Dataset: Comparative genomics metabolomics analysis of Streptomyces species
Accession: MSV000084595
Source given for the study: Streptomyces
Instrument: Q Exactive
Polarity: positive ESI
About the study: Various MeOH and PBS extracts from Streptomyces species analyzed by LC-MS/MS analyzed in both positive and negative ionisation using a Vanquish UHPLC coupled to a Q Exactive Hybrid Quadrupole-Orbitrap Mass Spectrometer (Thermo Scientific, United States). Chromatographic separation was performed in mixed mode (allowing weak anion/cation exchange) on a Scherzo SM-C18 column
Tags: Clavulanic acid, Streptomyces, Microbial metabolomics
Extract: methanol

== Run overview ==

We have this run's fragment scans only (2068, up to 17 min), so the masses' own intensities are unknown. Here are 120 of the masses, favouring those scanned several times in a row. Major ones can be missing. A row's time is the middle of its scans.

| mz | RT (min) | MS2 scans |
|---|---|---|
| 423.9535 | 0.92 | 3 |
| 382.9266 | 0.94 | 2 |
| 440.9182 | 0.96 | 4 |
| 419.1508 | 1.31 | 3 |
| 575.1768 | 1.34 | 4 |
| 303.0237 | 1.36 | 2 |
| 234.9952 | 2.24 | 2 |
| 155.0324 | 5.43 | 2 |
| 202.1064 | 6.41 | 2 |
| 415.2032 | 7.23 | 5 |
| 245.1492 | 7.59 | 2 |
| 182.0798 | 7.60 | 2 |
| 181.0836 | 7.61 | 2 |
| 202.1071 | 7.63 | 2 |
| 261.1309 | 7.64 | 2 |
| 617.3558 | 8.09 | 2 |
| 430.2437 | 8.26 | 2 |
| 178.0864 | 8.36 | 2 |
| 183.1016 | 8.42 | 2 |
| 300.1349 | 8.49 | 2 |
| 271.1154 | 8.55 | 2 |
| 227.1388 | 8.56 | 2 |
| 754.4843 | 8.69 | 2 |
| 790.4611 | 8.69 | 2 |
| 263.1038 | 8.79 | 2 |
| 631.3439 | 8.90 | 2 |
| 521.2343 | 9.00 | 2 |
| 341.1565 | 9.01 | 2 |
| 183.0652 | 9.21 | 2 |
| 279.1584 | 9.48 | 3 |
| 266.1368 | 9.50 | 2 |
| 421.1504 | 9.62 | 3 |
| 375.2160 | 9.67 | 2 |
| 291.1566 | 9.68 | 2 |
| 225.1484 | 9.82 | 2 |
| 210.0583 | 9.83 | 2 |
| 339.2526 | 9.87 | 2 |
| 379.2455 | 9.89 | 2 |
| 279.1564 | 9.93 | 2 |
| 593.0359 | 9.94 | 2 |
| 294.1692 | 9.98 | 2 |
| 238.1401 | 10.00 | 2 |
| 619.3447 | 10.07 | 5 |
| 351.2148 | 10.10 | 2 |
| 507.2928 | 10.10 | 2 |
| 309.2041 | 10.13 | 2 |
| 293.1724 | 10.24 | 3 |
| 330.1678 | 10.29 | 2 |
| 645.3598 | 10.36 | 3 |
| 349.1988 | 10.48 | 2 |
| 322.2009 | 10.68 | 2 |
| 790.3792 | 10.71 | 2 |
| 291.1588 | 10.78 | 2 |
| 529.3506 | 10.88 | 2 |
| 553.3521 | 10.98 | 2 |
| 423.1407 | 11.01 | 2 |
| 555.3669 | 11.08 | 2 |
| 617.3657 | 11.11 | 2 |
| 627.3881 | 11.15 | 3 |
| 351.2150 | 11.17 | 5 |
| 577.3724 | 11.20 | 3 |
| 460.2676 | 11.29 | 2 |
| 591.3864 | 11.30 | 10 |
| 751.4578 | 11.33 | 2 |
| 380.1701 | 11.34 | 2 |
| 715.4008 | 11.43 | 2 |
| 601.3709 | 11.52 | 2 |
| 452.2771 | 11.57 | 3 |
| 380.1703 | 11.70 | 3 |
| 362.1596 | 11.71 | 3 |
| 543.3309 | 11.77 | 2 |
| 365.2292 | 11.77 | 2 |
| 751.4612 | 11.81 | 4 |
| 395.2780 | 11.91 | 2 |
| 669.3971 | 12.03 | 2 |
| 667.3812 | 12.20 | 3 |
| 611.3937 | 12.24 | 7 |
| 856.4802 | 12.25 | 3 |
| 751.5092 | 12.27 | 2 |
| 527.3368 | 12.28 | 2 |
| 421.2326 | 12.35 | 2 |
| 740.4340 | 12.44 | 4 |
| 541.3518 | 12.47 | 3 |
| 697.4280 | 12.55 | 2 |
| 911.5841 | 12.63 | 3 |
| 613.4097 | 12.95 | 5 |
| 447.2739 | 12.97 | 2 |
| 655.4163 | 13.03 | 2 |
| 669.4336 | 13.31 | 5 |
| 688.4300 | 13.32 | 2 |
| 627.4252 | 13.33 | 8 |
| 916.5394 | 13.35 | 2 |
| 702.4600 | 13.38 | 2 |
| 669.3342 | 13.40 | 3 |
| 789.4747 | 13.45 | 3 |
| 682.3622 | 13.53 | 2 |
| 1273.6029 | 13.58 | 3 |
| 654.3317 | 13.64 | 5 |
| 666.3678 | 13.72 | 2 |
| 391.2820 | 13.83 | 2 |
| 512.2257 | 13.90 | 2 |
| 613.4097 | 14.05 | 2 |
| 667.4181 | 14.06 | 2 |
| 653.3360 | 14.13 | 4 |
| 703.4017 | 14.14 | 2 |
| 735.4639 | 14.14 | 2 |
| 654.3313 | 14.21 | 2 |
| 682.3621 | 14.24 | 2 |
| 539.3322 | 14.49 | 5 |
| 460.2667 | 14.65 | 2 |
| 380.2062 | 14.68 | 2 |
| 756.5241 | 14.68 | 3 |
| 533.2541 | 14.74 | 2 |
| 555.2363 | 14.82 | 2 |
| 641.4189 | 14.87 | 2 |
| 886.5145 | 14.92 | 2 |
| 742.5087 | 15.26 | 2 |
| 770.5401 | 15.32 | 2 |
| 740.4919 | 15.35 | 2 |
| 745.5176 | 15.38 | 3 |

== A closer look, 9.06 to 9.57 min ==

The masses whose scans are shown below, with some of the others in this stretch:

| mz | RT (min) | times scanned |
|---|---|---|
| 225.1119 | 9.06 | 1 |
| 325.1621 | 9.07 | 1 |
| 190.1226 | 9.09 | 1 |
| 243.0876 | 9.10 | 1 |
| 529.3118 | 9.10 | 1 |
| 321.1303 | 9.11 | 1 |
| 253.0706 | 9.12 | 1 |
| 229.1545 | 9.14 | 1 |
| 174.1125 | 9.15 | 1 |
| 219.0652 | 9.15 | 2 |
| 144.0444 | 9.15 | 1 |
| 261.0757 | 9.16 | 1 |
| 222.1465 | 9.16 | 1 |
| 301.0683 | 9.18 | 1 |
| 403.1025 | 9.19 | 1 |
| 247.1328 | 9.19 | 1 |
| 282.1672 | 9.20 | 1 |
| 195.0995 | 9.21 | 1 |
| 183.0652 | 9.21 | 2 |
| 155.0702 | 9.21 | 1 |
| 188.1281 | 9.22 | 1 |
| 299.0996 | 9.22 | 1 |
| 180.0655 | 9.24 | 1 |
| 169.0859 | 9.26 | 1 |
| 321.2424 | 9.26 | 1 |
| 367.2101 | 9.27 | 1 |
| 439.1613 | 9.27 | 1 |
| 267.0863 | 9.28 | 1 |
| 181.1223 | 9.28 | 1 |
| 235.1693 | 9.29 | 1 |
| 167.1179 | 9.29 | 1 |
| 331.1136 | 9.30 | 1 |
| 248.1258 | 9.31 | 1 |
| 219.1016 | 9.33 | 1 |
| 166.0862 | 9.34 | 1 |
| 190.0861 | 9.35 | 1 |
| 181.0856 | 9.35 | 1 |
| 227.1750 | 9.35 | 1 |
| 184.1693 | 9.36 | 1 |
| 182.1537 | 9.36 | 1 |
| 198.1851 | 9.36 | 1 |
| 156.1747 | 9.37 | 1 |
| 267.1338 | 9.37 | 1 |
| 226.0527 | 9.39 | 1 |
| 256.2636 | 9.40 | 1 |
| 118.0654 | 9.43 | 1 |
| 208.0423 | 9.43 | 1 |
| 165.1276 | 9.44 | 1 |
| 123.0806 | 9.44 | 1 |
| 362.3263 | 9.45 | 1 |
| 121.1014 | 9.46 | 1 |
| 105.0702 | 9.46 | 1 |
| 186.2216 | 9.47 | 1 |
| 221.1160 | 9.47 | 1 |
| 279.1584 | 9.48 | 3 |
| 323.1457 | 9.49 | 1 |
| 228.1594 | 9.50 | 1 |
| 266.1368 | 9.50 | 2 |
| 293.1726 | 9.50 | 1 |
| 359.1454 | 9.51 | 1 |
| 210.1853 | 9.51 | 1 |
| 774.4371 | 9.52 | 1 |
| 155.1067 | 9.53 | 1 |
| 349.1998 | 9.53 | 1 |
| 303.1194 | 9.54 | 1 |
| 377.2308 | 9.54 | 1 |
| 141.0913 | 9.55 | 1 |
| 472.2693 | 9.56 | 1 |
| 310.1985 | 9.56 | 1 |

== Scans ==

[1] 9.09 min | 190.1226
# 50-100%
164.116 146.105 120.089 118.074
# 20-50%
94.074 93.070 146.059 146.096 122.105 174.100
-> Ion formula probably C12H16NO+. Some main peaks are unassigned, so the spectrum may be mixed.

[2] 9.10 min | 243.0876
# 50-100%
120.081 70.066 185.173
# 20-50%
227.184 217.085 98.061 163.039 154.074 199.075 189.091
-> Ion formula probably C12H11N4O2+. This scan alone may not settle the call.

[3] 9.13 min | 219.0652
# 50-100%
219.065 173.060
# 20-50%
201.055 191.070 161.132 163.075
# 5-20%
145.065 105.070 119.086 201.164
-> Likely formula C12H10O4 ([M+H]+, ion C12H11O4+).
Chance of each structure for C12H10O4 [M+H]+:
- Orthosporinin, CC=Cc1cc2cc(O)cc(O)c2c(=O)o1 (0.11)
- other (0.89)
Fragment ions:
- m/z 105.070 C8H9+
- m/z 119.086 C9H11+ (C3O4 lost)
- m/z 145.065 C10H9O+ (C2H2O3 lost)
- m/z 163.075 C10H11O2+ (C2O2 lost)
- m/z 173.060 C11H9O2+ (CH2O2 lost)
- m/z 191.070 C11H11O3+ (CO lost)
- m/z 201.055 C12H9O3+ (H2O lost)
- m/z 219.065 C12H11O4+ (precursor)

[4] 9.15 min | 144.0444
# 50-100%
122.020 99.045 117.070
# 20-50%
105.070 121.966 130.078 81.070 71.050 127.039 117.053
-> Ion formula probably C9H6NO+. Another ion of the same compound would help confirm this. Some main peaks are unassigned, so the spectrum may be mixed.

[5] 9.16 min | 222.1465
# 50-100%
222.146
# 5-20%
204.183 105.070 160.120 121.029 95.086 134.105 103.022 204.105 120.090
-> Composition C11H21NNaO2+; not identified further. Another ion of the same compound would help confirm this.

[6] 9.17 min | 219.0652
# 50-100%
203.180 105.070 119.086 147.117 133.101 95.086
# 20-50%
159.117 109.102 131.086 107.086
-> Ion formula probably C12H11O4+. Some main peaks are unassigned, so the spectrum may be mixed.

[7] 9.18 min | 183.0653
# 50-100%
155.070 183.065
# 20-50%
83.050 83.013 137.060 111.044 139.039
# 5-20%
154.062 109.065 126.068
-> Likely formula C9H10O4 ([M+H]+, ion C9H11O4+).
Fragment ions:
- m/z 83.013 C4H3O2+
- m/z 83.050 C5H7O+
- m/z 109.065 C7H9O+ (C2H2O3 lost)
- m/z 111.044 C6H7O2+ (C3H4O2 lost)
- m/z 137.060 C8H9O2+ (CH2O2 lost)
- m/z 139.039 C7H7O3+ (C2H4O lost)
- m/z 154.062 C8H10O3+•
- m/z 155.070 C8H11O3+ (CO lost)
- m/z 183.065 C9H11O4+ (precursor)

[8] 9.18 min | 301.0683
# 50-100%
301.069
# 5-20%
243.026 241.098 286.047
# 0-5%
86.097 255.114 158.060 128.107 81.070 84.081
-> Small ions: 158.060 C10H8NO+, 86.097 C5H12N+, 84.081 C5H10N+, 81.070 C6H9+. Possible markers: 86.097 (leucine or isoleucine immonium), 84.081 (lysine or pipecolate immonium). Formula: undetermined. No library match.

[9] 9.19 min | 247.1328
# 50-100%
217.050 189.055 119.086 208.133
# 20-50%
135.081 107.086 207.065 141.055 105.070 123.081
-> Small ions: 141.055 C7H9O3+, 135.081 C9H11O+, 123.081 C8H11O+, 119.086 C9H11+, 107.086 C8H11+, 105.070 C8H9+. Formula: undetermined. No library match.

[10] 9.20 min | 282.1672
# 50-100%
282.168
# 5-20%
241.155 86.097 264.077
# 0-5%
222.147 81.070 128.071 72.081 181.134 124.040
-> Losses from the precursor: C2H4O2 to 222.147. Small ions: 128.071 C6H10NO2+, 86.097 C5H12N+, 81.070 C6H9+, 72.081 C4H10N+. Possible markers: 86.097 (leucine or isoleucine immonium). Formula: undetermined. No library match.

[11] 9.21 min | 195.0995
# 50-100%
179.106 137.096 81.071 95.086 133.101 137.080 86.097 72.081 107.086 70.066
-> Small ions: 95.086 C7H11+, 86.097 C5H12N+, 81.071 C6H9+, 72.081 C4H10N+, 70.066 C4H8N+. Possible markers: 86.097 (leucine or isoleucine immonium), 70.066 (proline immonium). Formula: undetermined. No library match.

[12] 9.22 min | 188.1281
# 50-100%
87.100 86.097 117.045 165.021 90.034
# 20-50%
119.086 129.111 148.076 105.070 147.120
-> Likely formula C9H17NO3 ([M+H]+, ion C9H18NO3+). Some main peaks are unassigned, so the spectrum may be mixed.

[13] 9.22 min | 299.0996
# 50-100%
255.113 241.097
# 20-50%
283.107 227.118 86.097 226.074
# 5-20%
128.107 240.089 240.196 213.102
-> Small ions: 128.107 C7H14NO+, 86.097 C5H12N+. Possible markers: 86.097 (leucine or isoleucine immonium). Formula: undetermined. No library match.

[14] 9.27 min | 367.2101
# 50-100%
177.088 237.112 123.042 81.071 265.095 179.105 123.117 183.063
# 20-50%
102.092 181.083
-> Small ions: 123.117 C9H15+, 102.092 C5H12NO+, 81.071 C6H9+. Formula: undetermined. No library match.

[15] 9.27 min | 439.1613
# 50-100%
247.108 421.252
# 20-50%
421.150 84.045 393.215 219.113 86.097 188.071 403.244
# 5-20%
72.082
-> Likely formula C22H22N4O6 ([M+H]+, ion C22H23N4O6+). Class: Carboxylic acids and derivatives.
Chance of each structure for C22H22N4O6 [M+H]+:
- Thaxtomin A, CN1C(=O)C(O)(Cc2cccc(O)c2)N(C)C(=O)C1Cc1c[nH]c2cccc([N+](=O)[O-])c12 (0.27)
- O-thaxtomin A, CN1C(=O)C(O)(Cc2ccccc2O)N(C)C(=O)C1Cc1c[nH]c2cccc([N+](=O)[O-])c12 (0.13)
- P-hydroxyphenylthaxtomin A, CN1C(=O)C(O)(Cc2ccc(O)cc2)N(C)C(=O)C1Cc1c[nH]c2cccc([N+](=O)[O-])c12 (0.10)
- other (0.50)
Fragment ions:
- m/z 72.082 C4H10N+
- m/z 84.045 C4H6NO+
- m/z 86.097 C5H12N+
- m/z 188.071 C11H10NO2+
- m/z 219.113 C12H15N2O2+
- m/z 247.108 C13H15N2O3+

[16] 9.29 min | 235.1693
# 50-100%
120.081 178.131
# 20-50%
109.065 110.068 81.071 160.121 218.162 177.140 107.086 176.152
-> Small ions: 109.065 C7H9O+, 107.086 C8H11+, 81.071 C6H9+. Formula: undetermined. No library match.

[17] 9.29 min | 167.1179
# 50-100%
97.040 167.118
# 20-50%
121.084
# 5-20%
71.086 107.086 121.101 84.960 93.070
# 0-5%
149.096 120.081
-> Likely formula C9H14N2O ([M+H]+, ion C9H15N2O+).
Fragment ions:
- m/z 71.086 C5H11+ (C4H4N2O lost)
- m/z 93.070 C7H9+ (C2H6N2O lost)
- m/z 97.040 C4H5N2O+ (C5H10 lost)
- m/z 107.086 C8H11+ (CH4N2O lost)
- m/z 120.081 C8H10N+ (CH5NO lost)
- m/z 167.118 C9H15N2O+ (precursor)

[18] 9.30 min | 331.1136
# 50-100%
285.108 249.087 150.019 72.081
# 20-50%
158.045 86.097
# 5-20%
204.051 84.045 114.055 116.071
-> Likely formula C13H18N2O8 ([M+H]+, ion C13H19N2O8+). Class: Carboxylic acids and derivatives.
Fragment ions:
- m/z 72.081 C4H10N+
- m/z 84.045 C4H6NO+
- m/z 86.097 C5H12N+
- m/z 114.055 C5H8NO2+
- m/z 116.071 C5H10NO2+
- m/z 150.019 C7H4NO3+
- m/z 158.045 C6H8NO4+
- m/z 204.051 C7H10NO6+
- m/z 249.087 C12H13N2O4+
- m/z 285.108 C12H17N2O6+ (CH2O2 lost)

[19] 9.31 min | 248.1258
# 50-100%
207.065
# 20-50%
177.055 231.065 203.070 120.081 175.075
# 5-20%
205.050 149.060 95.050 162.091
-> Composition C12H19NNaO3+; not identified further. Another ion of the same compound would help confirm this. Some main peaks are unassigned, so the spectrum may be mixed.

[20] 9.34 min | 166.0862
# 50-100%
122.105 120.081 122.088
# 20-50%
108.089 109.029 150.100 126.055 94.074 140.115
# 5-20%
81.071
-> Likely formula C9H11NO2 ([M+H]+, ion C9H12NO2+). Some main peaks are unassigned, so the spectrum may be mixed.

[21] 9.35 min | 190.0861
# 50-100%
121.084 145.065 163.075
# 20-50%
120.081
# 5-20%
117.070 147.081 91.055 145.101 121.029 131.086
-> Ion formula probably C11H12NO2+.
Fragment ions:
- m/z 91.055 C7H7+ (C4H5NO2 lost)
- m/z 117.070 C9H9+ (C2H3NO2 lost)
- m/z 120.081 C8H10N+ (C3H2O2 lost)
- m/z 121.029 C7H5O2+ (C4H7N lost)
- m/z 131.086 C10H11+ (CHNO2 lost)
- m/z 145.065 C10H9O+ (CH3NO lost)
- m/z 147.081 C10H11O+ (HNCO lost)
- m/z 163.075 C10H11O2+ (HCN lost)

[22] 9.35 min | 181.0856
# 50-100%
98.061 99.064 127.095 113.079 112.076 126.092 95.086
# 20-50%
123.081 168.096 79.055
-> Losses from the precursor: C3H2O3 to 95.086. Small ions: 123.081 C8H11O+, 112.076 C6H10NO+, 95.086 C7H11+, 79.055 C6H7+. Formula: undetermined. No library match.

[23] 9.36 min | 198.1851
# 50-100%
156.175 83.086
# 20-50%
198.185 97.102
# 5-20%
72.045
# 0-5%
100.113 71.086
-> Likely formula C12H23NO ([M+H]+, ion C12H24NO+).
Fragment ions:
- m/z 72.045 C3H6NO+
- m/z 83.086 C6H11+
- m/z 97.102 C7H13+
- m/z 156.175 C10H22N+ (C2H2O lost)
- m/z 198.185 C12H24NO+ (precursor)

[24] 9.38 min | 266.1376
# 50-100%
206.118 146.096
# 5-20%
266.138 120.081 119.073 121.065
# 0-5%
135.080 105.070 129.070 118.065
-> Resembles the [M+H]+ spectrum of a known compound (CC(Cc1ccccc1)NC(CC(=O)O)C(=O)O, m/z 252.1230); the precursor differs by +CH2. Formula C14H19NO4, [M+H]+. Probably one more CH2 (methylated form or homolog); the site is not known.
Fragment ions:
- m/z 105.070 C8H9+
- m/z 118.065 C8H8N+
- m/z 119.073 C8H9N+•
- m/z 120.081 C8H10N+
- m/z 121.065 C8H9O+
- m/z 129.070 C10H9+
- m/z 135.080 C9H11O+
- m/z 146.096 C10H12N+
- m/z 206.118 C12H16NO2+ (C2H4O2 lost)
- m/z 266.138 C14H20NO4+ (precursor)

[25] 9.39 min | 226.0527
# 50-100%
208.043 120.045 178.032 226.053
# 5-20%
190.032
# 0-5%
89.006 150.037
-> Likely formula C10H11NO3S ([M+H]+, ion C10H12NO3S+).
Chance of each structure for C10H11NO3S [M+H]+:
- OCC1N=C(c2ccccc2O)SC1O (in silico) (0.05)
- Oc1ccccc1C1=NC(C(O)O)CS1 (in silico) (0.04)
- OCC1(O)CSC(c2ccccc2O)=N1 (in silico) (0.03)
- other (0.88)
Fragment ions:
- m/z 89.006 C3H5OS+
- m/z 120.045 C7H6NO+
- m/z 150.037 C8H8NS+ (C2H4O3 lost)
- m/z 178.032 C9H8NOS+ (CH4O2 lost)
- m/z 190.032 C10H8NOS+ (2 H2O lost)
- m/z 208.043 C10H10NO2S+ (H2O lost)
- m/z 226.053 C10H12NO3S+ (precursor)

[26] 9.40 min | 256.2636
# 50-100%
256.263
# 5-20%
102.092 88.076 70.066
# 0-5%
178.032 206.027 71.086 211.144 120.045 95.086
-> [M+H]+ of C16H33NO; a weak lead is 4-Dodecylmorpholine, CCCCCCCCCCCCN1CCOCC1 or something close to it. Class: Organonitrogen compounds.
Fragment ions:
- m/z 70.066 C4H8N+
- m/z 71.086 C5H11+
- m/z 88.076 C4H10NO+
- m/z 95.086 C7H11+
- m/z 102.092 C5H12NO+
- m/z 256.263 C16H34NO+ (precursor)

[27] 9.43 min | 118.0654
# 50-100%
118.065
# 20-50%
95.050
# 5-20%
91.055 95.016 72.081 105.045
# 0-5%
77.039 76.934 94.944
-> Composition C8H8N+; not identified further. This scan alone may not settle the call.

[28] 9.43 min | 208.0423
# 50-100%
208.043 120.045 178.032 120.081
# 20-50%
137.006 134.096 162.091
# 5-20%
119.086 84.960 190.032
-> Likely formula C10H9NO2S ([M+H]+, ion C10H10NO2S+).
Fragment ions:
- m/z 120.045 C7H6NO+ (C3H4OS lost)
- m/z 120.081 C8H10N+ (C2O2S lost)
- m/z 137.006 C7H5OS+ (C3H5NO lost)
- m/z 178.032 C9H8NOS+ (CH2O lost)
- m/z 190.032 C10H8NOS+ (H2O lost)
- m/z 208.043 C10H10NO2S+ (precursor)

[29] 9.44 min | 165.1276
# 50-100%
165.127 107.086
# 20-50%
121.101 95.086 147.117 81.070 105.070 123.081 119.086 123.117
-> Composition C11H17O+; not identified further. Class: Organooxygen compounds.
Fragment ions:
- m/z 81.070 C6H9+ (C5H8O lost)
- m/z 95.086 C7H11+ (C4H6O lost)
- m/z 105.070 C8H9+ (C3H8O lost)
- m/z 107.086 C8H11+ (C3H6O lost)
- m/z 119.086 C9H11+ (C2H6O lost)
- m/z 121.101 C9H13+ (C2H4O lost)
- m/z 123.081 C8H11O+ (C3H6 lost)
- m/z 123.117 C9H15+ (C2H2O lost)
- m/z 147.117 C11H15+ (H2O lost)
- m/z 165.127 C11H17O+ (precursor)

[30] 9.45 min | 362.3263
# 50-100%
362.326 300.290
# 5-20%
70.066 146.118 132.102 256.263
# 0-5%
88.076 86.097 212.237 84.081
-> [M+H]+ of C20H43NO4; a weak lead is CCCCCCCCCCCCN(CCOCCO)CCOCCO or something close to it. Class: Organonitrogen compounds.
Fragment ions:
- m/z 70.066 C4H8N+
- m/z 86.097 C5H12N+
- m/z 88.076 C4H10NO+
- m/z 132.102 C6H14NO2+
- m/z 146.118 C7H16NO2+
- m/z 212.237 C14H30N+
- m/z 256.263 C16H34NO+
- m/z 300.290 C18H38NO2+ (C2H6O2 lost)
- m/z 362.326 C20H44NO4+ (precursor)

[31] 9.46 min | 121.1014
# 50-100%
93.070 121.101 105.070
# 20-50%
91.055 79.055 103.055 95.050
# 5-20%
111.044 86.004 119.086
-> Composition C9H13+; not identified further.
Chance of each structure for C9H14O [M+H-H2O]+:
- 2-methylocta-3,5,7-trien-2-ol, C=CC=CC=CC(C)(C)O (0.06)
- nona-3,5,7-trien-2-ol, CC=CC=CC=CC(C)O (0.06)
- 2,6-dimethylhept-5-en-3-yn-2-ol, CC(C)=CC#CC(C)(C)O (0.04)
- other (0.84)
Fragment ions:
- m/z 79.055 C6H7+ (C3H6 lost)
- m/z 91.055 C7H7+ (C2H6 lost)
- m/z 93.070 C7H9+ (C2H4 lost)
- m/z 105.070 C8H9+ (CH4 lost)
- m/z 121.101 C9H13+ (precursor)

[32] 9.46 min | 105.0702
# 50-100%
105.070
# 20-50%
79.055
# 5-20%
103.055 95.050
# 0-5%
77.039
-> Composition C8H9+; not identified further.

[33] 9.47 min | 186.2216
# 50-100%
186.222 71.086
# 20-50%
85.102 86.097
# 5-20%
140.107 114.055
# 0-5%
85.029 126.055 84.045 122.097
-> Ion formula probably C12H28N+. This spectrum alone may not be enough to confirm it.
Fragment ions:
- m/z 71.086 C5H11+
- m/z 85.102 C6H13+
- m/z 86.097 C5H12N+
- m/z 186.222 C12H28N+ (precursor)

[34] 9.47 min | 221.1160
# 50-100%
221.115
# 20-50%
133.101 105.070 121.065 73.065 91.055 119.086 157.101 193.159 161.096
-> Losses from the precursor: C2H4O2 to 161.096, CH2O2 + H2O to 157.101. Small ions: 161.096 C11H13O+, 157.101 C12H13+, 133.101 C10H13+, 121.065 C8H9O+, 119.086 C9H11+, 105.070 C8H9+, 91.055 C7H7+, 73.065 C4H9O+. Possible markers: 91.055 (benzyl or tropylium). Formula: undetermined. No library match.

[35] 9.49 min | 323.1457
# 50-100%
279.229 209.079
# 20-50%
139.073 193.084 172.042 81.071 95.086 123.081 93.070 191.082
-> Small ions: 123.081 C8H11O+, 95.086 C7H11+, 93.070 C7H9+, 81.071 C6H9+. Formula: undetermined. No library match.

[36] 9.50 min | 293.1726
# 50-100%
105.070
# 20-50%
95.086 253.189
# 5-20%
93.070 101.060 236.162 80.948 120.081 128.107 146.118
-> Small ions: 146.118 C7H16NO2+, 128.107 C7H14NO+, 120.081 C8H10N+, 101.060 C5H9O2+, 95.086 C7H11+, 93.070 C7H9+. Possible markers: 120.081 (phenylalanine immonium). Formula: undetermined. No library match.

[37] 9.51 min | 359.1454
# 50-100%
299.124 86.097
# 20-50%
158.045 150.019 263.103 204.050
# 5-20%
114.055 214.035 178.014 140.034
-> Likely formula C15H22N2O8 ([M+H]+, ion C15H23N2O8+). Class: Carboxylic acids and derivatives.
Fragment ions:
- m/z 86.097 C5H12N+
- m/z 114.055 C5H8NO2+
- m/z 140.034 C6H6NO3+
- m/z 150.019 C7H4NO3+
- m/z 158.045 C6H8NO4+
- m/z 204.050 C7H10NO6+
- m/z 214.035 C8H8NO6+
- m/z 263.103 C13H15N2O4+
- m/z 299.124 C13H19N2O6+ (C2H4O2 lost)

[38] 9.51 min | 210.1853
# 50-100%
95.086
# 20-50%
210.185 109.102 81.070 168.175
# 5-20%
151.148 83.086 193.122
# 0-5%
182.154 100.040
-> Likely formula C13H23NO ([M+H]+, ion C13H24NO+).
Chance of each structure for C13H23NO [M+H]+:
- N-[(2E,4E)-undeca-2,4-dienyl]acetamide, CCCCCCC=CC=CCNC(C)=O (0.47)
- other (0.53)
Fragment ions:
- m/z 81.070 C6H9+
- m/z 83.086 C6H11+
- m/z 95.086 C7H11+
- m/z 109.102 C8H13+
- m/z 151.148 C11H19+ (C2H5NO lost)
- m/z 168.175 C11H22N+ (C2H2O lost)
- m/z 182.154 C11H20NO+ (C2H4 lost)
- m/z 210.185 C13H24NO+ (precursor)

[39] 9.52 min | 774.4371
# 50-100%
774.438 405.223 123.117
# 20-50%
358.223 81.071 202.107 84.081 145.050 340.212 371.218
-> Small ions: 123.117 C9H15+, 84.081 C5H10N+, 81.071 C6H9+. Possible markers: 84.081 (lysine or pipecolate immonium). Formula: undetermined. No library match.

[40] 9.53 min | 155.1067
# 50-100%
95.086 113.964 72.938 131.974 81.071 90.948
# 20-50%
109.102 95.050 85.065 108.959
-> Likely formula C9H14O2 ([M+H]+, ion C9H15O2+).
Fragment ions:
- m/z 81.071 C6H9+ (C3H6O2 lost)
- m/z 85.065 C5H9O+ (C4H6O lost)
- m/z 95.050 C6H7O+ (C3H8O lost)
- m/z 95.086 C7H11+ (C2H4O2 lost)
- m/z 109.102 C8H13+ (CH2O2 lost)

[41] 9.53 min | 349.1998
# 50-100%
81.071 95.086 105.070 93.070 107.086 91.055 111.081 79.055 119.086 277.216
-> Formula only (level 4): C20H28O5, [M+H]+.
Fragment ions:
- m/z 79.055 C6H7+
- m/z 81.071 C6H9+
- m/z 91.055 C7H7+
- m/z 93.070 C7H9+
- m/z 95.086 C7H11+
- m/z 105.070 C8H9+
- m/z 107.086 C8H11+
- m/z 111.081 C7H11O+
- m/z 119.086 C9H11+

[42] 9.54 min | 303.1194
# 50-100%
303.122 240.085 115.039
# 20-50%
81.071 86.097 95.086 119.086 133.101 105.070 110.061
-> Small ions: 119.086 C9H11+, 115.039 C5H7O3+, 110.061 C6H8NO+, 105.070 C8H9+, 95.086 C7H11+, 86.097 C5H12N+, 81.071 C6H9+. Possible markers: 86.097 (leucine or isoleucine immonium). Formula: undetermined. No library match.

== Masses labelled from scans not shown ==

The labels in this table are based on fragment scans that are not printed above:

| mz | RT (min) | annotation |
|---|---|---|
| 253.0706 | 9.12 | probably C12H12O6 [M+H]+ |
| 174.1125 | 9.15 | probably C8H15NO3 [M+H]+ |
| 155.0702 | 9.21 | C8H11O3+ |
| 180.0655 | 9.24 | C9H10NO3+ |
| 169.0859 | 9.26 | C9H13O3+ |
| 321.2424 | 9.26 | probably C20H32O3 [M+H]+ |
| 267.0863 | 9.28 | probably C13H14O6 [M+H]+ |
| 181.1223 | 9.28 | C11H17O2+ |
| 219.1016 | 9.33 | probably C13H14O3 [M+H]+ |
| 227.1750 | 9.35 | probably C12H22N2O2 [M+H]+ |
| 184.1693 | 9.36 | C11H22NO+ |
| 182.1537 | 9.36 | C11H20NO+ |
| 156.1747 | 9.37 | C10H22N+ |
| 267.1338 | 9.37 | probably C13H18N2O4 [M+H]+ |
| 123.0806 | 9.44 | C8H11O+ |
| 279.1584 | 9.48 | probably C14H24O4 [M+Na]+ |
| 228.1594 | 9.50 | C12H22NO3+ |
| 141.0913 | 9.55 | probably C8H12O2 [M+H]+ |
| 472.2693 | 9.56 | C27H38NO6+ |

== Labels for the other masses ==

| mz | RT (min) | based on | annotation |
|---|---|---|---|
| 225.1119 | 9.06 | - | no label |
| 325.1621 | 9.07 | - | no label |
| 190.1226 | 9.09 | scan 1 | tentatively C12H16NO+ (the spectrum may be mixed) |
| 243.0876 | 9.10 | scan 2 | tentatively C12H11N4O2+ |
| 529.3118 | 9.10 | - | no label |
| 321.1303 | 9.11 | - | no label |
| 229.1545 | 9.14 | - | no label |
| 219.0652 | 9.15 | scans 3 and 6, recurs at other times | probably C12H10O4 [M+H]+ (perhaps background, or a peak's tail) |
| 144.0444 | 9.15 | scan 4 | tentatively C9H6NO+ (the spectrum may be mixed) |
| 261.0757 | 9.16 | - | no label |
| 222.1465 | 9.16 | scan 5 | probably C11H21NNaO2+ |
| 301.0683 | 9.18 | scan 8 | no label |
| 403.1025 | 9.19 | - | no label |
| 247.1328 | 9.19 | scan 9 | no label |
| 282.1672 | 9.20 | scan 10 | no label |
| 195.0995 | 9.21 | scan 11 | no label |
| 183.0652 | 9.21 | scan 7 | probably C9H10O4 [M+H]+ |
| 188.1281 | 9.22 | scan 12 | probably C9H17NO3 [M+H]+ (the spectrum may be mixed) |
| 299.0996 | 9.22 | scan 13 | no label |
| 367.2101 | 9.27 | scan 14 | no label |
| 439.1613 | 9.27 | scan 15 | probably C22H22N4O6 [M+H]+ |
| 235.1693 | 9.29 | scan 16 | no label |
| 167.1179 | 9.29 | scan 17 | probably C9H14N2O [M+H]+ |
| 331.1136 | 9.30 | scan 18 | probably C13H18N2O8 [M+H]+ |
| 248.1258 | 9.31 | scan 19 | probably C12H19NNaO3+ (the spectrum may be mixed) |
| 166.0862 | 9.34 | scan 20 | probably C9H11NO2 [M+H]+ (the spectrum may be mixed) |
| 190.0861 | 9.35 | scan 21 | tentatively C11H12NO2+ |
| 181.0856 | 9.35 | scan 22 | no label |
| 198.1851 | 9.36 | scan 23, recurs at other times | probably C12H23NO [M+H]+ (perhaps background, or a peak's tail) |
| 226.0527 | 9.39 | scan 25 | probably C10H11NO3S [M+H]+ |
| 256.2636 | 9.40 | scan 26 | tentatively 4-Dodecylmorpholine or an isomer, C16H33NO [M+H]+, usually a lab contaminant |
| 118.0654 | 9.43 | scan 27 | probably C8H8N+ |
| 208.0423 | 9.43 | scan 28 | probably C10H9NO2S [M+H]+ |
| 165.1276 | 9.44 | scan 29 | C11H17O+ |
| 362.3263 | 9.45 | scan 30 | tentatively CCCCCCCCCCCCN(CCOCCO)CCOCCO or an isomer, C20H43NO4 [M+H]+, usually a lab contaminant |
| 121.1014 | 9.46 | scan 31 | C9H13+ |
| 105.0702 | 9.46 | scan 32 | probably C8H9+ |
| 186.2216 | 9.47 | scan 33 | tentatively C12H28N+ |
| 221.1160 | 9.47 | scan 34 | no label |
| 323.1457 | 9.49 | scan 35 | no label |
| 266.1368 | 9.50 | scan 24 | probably C14H19NO4 [M+H]+ |
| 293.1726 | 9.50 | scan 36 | no label |
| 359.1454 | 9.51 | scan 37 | probably C15H22N2O8 [M+H]+ |
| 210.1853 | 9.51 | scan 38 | probably C13H23NO [M+H]+ |
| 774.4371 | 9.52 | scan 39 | no label |
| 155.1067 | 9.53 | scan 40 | probably C9H14O2 [M+H]+ |
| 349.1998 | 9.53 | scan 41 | probably C20H28O5 [M+H]+ |
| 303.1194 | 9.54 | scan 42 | no label |
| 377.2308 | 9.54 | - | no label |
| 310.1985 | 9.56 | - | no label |